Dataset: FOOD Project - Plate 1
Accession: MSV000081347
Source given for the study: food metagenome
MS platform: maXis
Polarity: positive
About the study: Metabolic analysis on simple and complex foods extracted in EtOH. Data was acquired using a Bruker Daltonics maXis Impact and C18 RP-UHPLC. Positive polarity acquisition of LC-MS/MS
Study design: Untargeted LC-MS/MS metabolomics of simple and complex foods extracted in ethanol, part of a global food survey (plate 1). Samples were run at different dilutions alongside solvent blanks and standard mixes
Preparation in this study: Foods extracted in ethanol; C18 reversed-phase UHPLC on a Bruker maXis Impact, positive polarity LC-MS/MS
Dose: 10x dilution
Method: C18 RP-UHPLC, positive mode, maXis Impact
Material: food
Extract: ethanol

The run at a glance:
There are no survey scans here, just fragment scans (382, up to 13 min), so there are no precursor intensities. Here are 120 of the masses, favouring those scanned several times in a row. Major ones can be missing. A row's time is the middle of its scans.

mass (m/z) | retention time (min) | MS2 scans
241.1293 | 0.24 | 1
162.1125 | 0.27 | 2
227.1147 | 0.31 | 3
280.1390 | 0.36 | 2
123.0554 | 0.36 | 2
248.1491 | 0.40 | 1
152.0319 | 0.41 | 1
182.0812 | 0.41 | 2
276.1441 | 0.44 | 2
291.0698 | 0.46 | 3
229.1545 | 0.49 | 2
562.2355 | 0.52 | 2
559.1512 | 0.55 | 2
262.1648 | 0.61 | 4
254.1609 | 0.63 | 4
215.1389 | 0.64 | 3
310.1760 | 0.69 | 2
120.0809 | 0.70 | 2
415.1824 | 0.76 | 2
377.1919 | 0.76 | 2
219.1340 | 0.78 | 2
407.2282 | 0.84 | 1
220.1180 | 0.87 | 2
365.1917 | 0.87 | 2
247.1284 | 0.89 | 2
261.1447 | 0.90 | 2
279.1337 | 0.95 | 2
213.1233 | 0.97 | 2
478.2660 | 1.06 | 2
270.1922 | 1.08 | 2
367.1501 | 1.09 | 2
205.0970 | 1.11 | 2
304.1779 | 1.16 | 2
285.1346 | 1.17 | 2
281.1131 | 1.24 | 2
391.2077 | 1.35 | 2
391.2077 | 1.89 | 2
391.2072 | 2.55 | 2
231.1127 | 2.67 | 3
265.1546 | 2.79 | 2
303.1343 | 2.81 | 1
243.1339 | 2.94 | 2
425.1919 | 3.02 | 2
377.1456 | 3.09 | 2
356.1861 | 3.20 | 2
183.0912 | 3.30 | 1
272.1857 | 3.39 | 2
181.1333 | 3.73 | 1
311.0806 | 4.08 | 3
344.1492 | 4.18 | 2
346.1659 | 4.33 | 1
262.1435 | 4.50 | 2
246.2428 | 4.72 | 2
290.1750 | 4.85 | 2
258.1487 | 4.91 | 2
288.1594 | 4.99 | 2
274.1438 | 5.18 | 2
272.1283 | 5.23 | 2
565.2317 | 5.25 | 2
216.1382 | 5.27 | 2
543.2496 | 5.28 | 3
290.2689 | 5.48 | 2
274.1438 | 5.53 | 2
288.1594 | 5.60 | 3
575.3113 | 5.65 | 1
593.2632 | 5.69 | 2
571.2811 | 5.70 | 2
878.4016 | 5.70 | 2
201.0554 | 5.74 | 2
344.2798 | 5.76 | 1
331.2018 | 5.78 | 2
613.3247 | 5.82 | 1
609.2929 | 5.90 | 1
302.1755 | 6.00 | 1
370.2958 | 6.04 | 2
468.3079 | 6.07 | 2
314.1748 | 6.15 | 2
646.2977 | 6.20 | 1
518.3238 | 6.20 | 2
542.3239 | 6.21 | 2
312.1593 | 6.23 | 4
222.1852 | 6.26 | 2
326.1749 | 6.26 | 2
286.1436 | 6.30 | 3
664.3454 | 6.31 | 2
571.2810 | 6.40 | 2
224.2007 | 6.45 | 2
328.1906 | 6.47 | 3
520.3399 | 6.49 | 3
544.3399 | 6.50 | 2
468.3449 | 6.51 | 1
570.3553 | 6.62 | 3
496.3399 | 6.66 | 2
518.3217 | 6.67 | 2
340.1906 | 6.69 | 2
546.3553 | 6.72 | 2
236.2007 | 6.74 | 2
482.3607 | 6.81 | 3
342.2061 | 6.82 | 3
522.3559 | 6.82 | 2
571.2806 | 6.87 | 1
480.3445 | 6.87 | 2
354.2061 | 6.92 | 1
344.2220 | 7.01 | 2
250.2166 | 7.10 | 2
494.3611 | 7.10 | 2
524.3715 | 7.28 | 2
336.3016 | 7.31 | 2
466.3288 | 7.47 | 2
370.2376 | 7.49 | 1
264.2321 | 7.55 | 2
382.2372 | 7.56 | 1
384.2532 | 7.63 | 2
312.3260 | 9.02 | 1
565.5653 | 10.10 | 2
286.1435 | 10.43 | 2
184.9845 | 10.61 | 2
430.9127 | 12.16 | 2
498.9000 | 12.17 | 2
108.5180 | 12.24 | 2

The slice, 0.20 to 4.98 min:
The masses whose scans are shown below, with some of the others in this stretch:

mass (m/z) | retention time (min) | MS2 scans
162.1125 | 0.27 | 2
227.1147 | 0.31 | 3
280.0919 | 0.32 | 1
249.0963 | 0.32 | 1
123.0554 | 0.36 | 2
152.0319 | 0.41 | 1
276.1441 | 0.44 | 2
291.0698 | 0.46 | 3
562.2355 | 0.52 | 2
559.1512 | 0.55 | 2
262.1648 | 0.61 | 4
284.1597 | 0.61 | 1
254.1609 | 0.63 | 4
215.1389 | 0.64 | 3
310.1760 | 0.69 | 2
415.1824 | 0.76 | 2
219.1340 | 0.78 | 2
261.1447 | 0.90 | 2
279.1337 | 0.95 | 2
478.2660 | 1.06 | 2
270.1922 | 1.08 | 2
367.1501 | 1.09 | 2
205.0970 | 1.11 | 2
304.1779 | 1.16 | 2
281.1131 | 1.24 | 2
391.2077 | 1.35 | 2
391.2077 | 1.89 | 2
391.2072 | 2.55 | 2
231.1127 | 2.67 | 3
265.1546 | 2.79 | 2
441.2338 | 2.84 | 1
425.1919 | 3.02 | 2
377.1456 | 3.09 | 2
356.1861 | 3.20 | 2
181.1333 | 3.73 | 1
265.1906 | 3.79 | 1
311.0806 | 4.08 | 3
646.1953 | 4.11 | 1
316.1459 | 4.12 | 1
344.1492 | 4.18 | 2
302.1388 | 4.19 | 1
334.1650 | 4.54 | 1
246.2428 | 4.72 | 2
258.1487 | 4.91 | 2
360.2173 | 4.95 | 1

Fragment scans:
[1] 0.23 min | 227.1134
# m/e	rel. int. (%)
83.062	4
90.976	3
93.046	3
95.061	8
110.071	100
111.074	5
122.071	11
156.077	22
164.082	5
[M+H]+, C9H14N4O3, NCCC(=O)NC(Cc1cnc[nH]1)C(=O)O, Carnosine [level 2].
Annotated peaks: 95.061: C5H7N2+ loss of C4H8N2O3; 110.071: C5H8N3+ histidine immonium; 122.071: C6H8N3+ loss of C3H7NO3; 156.077: C6H10N3O2+ (*NC(Cc1cnc[nH]1)C(=O)O); 164.082: C8H10N3O+ loss of CH5NO2

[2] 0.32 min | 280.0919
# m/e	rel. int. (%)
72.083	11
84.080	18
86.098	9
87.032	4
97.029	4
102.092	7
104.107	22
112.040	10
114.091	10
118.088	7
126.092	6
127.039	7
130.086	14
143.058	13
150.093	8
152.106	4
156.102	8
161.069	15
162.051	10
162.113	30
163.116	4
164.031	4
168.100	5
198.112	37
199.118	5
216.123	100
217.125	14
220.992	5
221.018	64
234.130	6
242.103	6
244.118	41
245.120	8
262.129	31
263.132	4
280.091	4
Ion formula C8H20NNaO6P+; adduct and structure open. Another ion of the same compound would help confirm this.

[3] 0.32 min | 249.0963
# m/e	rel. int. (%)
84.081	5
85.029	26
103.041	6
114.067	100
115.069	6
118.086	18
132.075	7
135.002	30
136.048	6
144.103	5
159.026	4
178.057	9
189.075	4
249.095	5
Comes out with scan 1, and together they fit one molecule, C9H14N4O3, as [M+H]+ there and [M+Na]+ here. Likely Carnosine, NCCC(=O)NC(Cc1cnc[nH]1)C(=O)O (C9H14N4O3, [M+Na]+). Another ion of the same compound would help confirm this. Estimated probability 0.82.
Annotated peaks: 84.081: C5H10N+ loss of C4H4N3NaO3; 85.029: C4H5O2+ loss of C5H9N4NaO; 114.067: C4H8N3O+ loss of C5H6NNaO2; 118.086: C5H12NO2+ loss of C4H2N3NaO; 136.048: C4H7N3NaO+ loss of C5H7NO2; 144.103: C7H14NO2+ loss of C2N3NaO; 249.095: C9H14N4NaO3+ (precursor)

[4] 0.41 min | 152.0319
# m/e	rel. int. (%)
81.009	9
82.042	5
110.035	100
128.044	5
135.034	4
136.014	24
Best ion formula, uncertain: C5H7NNaO3+. Another ion of the same compound would help confirm this. Some main peaks are unassigned, so the spectrum may be mixed.

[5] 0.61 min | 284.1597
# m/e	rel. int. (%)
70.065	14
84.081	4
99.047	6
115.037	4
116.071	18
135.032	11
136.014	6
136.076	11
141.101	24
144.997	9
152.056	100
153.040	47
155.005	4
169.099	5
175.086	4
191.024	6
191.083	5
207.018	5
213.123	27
Fragments with one fitting formula: 136.076 C8H10NO+, 116.071 C5H10NO2+, 70.065 C4H8N+. Formula: undetermined. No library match.

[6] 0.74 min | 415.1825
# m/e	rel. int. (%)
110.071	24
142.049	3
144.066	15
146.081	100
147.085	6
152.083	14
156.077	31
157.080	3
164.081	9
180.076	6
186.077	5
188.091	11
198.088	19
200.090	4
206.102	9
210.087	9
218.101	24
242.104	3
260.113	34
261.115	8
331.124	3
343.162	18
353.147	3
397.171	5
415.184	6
Fragments with one fitting formula: 156.077 C6H10N3O2+, 146.081 C6H12NO3+, 144.066 C6H10NO3+, 110.071 C5H8N3+. Formula: undetermined. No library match.

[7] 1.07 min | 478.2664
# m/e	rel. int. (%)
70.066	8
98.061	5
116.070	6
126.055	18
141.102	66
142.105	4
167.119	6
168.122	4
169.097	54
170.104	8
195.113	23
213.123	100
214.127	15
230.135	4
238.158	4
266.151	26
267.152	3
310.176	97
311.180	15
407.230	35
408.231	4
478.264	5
Likely CC(N)C(=O)N1CCCC1C(=O)N1CCCC1C(=O)N1CCCC1C(=O)N1CCCC1C(=O)O or a close isomer (C23H35N5O6, [M+H]+). Estimated probability 0.74.
Annotated peaks: 98.061: C5H8NO+; 116.070: C5H10NO2+; 126.055: C6H8NO2+; 141.102: C7H13N2O+; 167.119: C9H15N2O+; 169.097: C8H13N2O2+; 170.104: C6H12N5O+; 195.113: C10H15N2O2+; 213.123: C10H17N2O3+; 266.151: C13H20N3O3+; 310.176: C15H24N3O4+ loss of C8H12N2O2; 407.230: C20H31N4O5+ loss of C3H5NO; 478.264: C23H36N5O6+ (precursor)

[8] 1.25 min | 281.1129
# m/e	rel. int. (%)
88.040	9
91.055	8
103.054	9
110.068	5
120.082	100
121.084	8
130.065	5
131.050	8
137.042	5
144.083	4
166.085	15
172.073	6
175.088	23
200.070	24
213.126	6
Best ion formula, uncertain: C13H17N2O5+. This spectrum alone may not be enough to confirm it. Estimated probability 0.78.
Annotated peaks: 91.055: C7H7+ loss of C6H10N2O5; 103.054: C8H7+ loss of C5H10N2O5; 120.082: C8H10N+ loss of C5H7NO5; 130.065: C9H8N+ loss of C4H9NO5; 131.050: C9H7O+ loss of C4H10N2O4; 175.088: C10H11N2O+ loss of C3H6O4
Possible structures for C13H16N2O5 [M+H]+ (probability): beta-aspartyl-phenylalanine, NC(CC(=O)NC(Cc1ccccc1)C(=O)O)C(=O)O, p=0.14; Asp-Phe, NC(CC(=O)O)C(=O)NC(Cc1ccccc1)C(=O)O, p=0.04; not listed, p=0.82

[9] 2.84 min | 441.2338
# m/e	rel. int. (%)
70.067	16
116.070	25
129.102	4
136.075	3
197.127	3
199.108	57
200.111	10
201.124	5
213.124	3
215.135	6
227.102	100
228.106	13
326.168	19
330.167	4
Best ion formula, uncertain: C20H33N4O7+. Estimated probability 0.70.
Annotated peaks: 116.070: C5H10NO2+; 199.108: C9H15N2O3+; 201.124: C9H17N2O3+; 227.102: C10H15N2O4+; 330.167: C14H24N3O6+ loss of C6H9NO

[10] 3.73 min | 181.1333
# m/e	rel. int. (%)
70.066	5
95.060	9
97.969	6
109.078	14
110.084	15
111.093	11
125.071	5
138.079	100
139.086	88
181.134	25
Best ion formula, uncertain: C10H17N2O+. This spectrum alone may not be enough to confirm it. Estimated probability 0.66.
Annotated peaks: 95.060: C5H7N2+ loss of C5H10O; 111.093: C6H11N2+ loss of C4H6O; 125.071: C6H9N2O+ loss of C4H8; 138.079: C7H10N2O+•; 139.086: C7H11N2O+ loss of C3H6; 181.134: C10H17N2O+ (precursor)

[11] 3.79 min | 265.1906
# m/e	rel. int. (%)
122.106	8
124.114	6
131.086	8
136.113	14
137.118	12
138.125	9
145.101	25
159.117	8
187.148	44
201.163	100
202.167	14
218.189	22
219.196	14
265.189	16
Ion formula C15H25N2O2+; adduct and structure open.

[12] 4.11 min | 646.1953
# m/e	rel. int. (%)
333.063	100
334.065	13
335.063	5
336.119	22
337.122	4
Tentative formulas, best first: C25H37NNaO17+, score 0.31. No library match.

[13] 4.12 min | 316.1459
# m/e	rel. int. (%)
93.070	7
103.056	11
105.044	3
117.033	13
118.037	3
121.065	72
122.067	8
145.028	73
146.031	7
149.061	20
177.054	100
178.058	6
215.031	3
Fragments with one fitting formula: 121.065 C8H9O+, 93.070 C7H9+. Formula: undetermined. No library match.

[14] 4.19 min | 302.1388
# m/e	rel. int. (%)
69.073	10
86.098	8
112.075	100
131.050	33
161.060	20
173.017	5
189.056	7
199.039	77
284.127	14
[M+H]+ of C17H19NO4; a weak lead is O=C(C1OC1C=Cc1ccc2c(c1)OCO2)N1CCCCC1 or something close to it. Estimated probability 0.67.
Annotated peaks: 112.075: C6H10NO+ loss of C11H10O3; 131.050: C9H7O+ loss of C8H13NO3; 161.060: C10H9O2+ loss of C7H11NO2; 199.039: C12H7O3+ loss of C5H13NO
Possible structures for C17H19NO4 [M+H]+ (probability): O=C(C1OC1C=Cc1ccc2c(c1)OCO2)N1CCCCC1, p=0.49; not listed, p=0.51

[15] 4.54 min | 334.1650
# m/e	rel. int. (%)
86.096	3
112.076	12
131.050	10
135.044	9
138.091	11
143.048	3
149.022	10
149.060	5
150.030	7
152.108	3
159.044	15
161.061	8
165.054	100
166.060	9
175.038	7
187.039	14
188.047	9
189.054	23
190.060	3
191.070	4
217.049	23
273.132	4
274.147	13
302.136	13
Tentatively COC(c1ccc2c(c1)OCO2)C(O)C=CC(=O)N1CCCCC1 (C18H23NO5, [M+H]+). Estimated probability 0.56.
Annotated peaks: 112.076: C6H10NO+; 131.050: C9H7O+; 135.044: C8H7O2+ loss of C10H17NO3; 138.091: C8H12NO+ loss of C10H12O4; 149.060: C9H9O2+ loss of C9H15NO3; 159.044: C10H7O2+ loss of C8H17NO3; 165.054: C9H9O3+ loss of C9H15NO2; 175.038: C10H7O3+ loss of C8H17NO2; 187.039: C11H7O3+ loss of C7H17NO2; 189.054: C11H9O3+ loss of C7H15NO2; 191.070: C11H11O3+ loss of C7H13NO2
Possible structures for C18H23NO5 [M+H]+ (probability): COC(c1ccc2c(c1)OCO2)C(O)C=CC(=O)N1CCCCC1, p=0.56; not listed, p=0.44

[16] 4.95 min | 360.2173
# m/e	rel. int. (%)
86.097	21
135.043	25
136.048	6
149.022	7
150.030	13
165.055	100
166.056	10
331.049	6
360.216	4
Ion formula C21H30NO4+; adduct and structure open. This scan alone may not settle the call. Estimated probability 0.98.
Annotated peaks: 86.097: C5H12N+; 165.055: C9H9O3+ loss of C12H21NO; 360.216: C21H30NO4+ (precursor)

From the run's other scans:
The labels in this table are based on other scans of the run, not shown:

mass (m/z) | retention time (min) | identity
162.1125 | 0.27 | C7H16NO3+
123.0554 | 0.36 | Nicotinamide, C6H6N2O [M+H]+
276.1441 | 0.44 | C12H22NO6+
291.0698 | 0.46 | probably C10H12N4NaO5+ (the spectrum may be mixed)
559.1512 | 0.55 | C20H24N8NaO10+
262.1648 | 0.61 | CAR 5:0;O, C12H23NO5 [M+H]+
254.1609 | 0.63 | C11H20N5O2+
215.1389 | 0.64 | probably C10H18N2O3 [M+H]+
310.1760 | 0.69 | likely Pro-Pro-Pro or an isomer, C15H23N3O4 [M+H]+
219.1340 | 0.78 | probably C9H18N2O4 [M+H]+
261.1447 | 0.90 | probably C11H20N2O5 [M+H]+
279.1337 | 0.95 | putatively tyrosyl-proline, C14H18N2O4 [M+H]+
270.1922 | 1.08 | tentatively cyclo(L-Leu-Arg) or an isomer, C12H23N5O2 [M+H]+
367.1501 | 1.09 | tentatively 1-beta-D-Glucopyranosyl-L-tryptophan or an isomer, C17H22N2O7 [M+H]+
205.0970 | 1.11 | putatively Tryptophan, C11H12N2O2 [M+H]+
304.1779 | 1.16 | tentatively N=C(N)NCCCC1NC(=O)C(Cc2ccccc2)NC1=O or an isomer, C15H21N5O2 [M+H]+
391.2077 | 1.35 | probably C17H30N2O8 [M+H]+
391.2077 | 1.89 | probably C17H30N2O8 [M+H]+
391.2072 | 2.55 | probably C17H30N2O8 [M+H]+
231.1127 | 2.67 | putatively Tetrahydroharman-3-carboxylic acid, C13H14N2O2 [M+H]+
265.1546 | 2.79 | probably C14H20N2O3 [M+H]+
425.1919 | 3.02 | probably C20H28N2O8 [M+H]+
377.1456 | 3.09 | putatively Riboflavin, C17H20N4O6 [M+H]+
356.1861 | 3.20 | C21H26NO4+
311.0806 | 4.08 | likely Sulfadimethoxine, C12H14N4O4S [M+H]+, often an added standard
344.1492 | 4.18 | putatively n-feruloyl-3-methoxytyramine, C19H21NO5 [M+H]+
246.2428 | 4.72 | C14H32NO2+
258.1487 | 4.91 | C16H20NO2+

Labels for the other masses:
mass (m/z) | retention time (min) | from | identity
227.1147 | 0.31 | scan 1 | putatively Carnosine, C9H14N4O3 [M+H]+
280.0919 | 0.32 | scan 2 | probably C8H20NNaO6P+
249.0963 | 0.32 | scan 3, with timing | probably [M+Na]+ of the molecule that gives 227.1147 (putatively Carnosine)
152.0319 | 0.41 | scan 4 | tentatively C5H7NNaO3+ (the spectrum may be mixed)
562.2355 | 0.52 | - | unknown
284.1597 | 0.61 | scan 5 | unknown
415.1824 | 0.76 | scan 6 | unknown
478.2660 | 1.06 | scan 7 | likely CC(N)C(=O)N1CCCC1C(=O)N1CCCC1C(=O)N1CCCC1C(=O)N1CCCC1C(=O)O or an isomer, C23H35N5O6 [M+H]+
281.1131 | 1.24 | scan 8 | tentatively C13H17N2O5+
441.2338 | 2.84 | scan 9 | tentatively C20H33N4O7+
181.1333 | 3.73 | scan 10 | tentatively C10H17N2O+
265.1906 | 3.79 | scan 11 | probably C15H25N2O2+
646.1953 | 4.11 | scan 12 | unknown
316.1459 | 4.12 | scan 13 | unknown
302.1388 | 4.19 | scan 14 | tentatively O=C(C1OC1C=Cc1ccc2c(c1)OCO2)N1CCCCC1 or an isomer, C17H19NO4 [M+H]+
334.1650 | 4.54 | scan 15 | tentatively COC(c1ccc2c(c1)OCO2)C(O)C=CC(=O)N1CCCCC1, C18H23NO5 [M+H]+
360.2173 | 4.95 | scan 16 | probably C21H30NO4+

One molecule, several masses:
- At 0.31 min, 2 masses probably come from one molecule, putatively Carnosine (C9H14N4O3): 227.1147 [M+H]+ and 249.0963 [M+Na]+.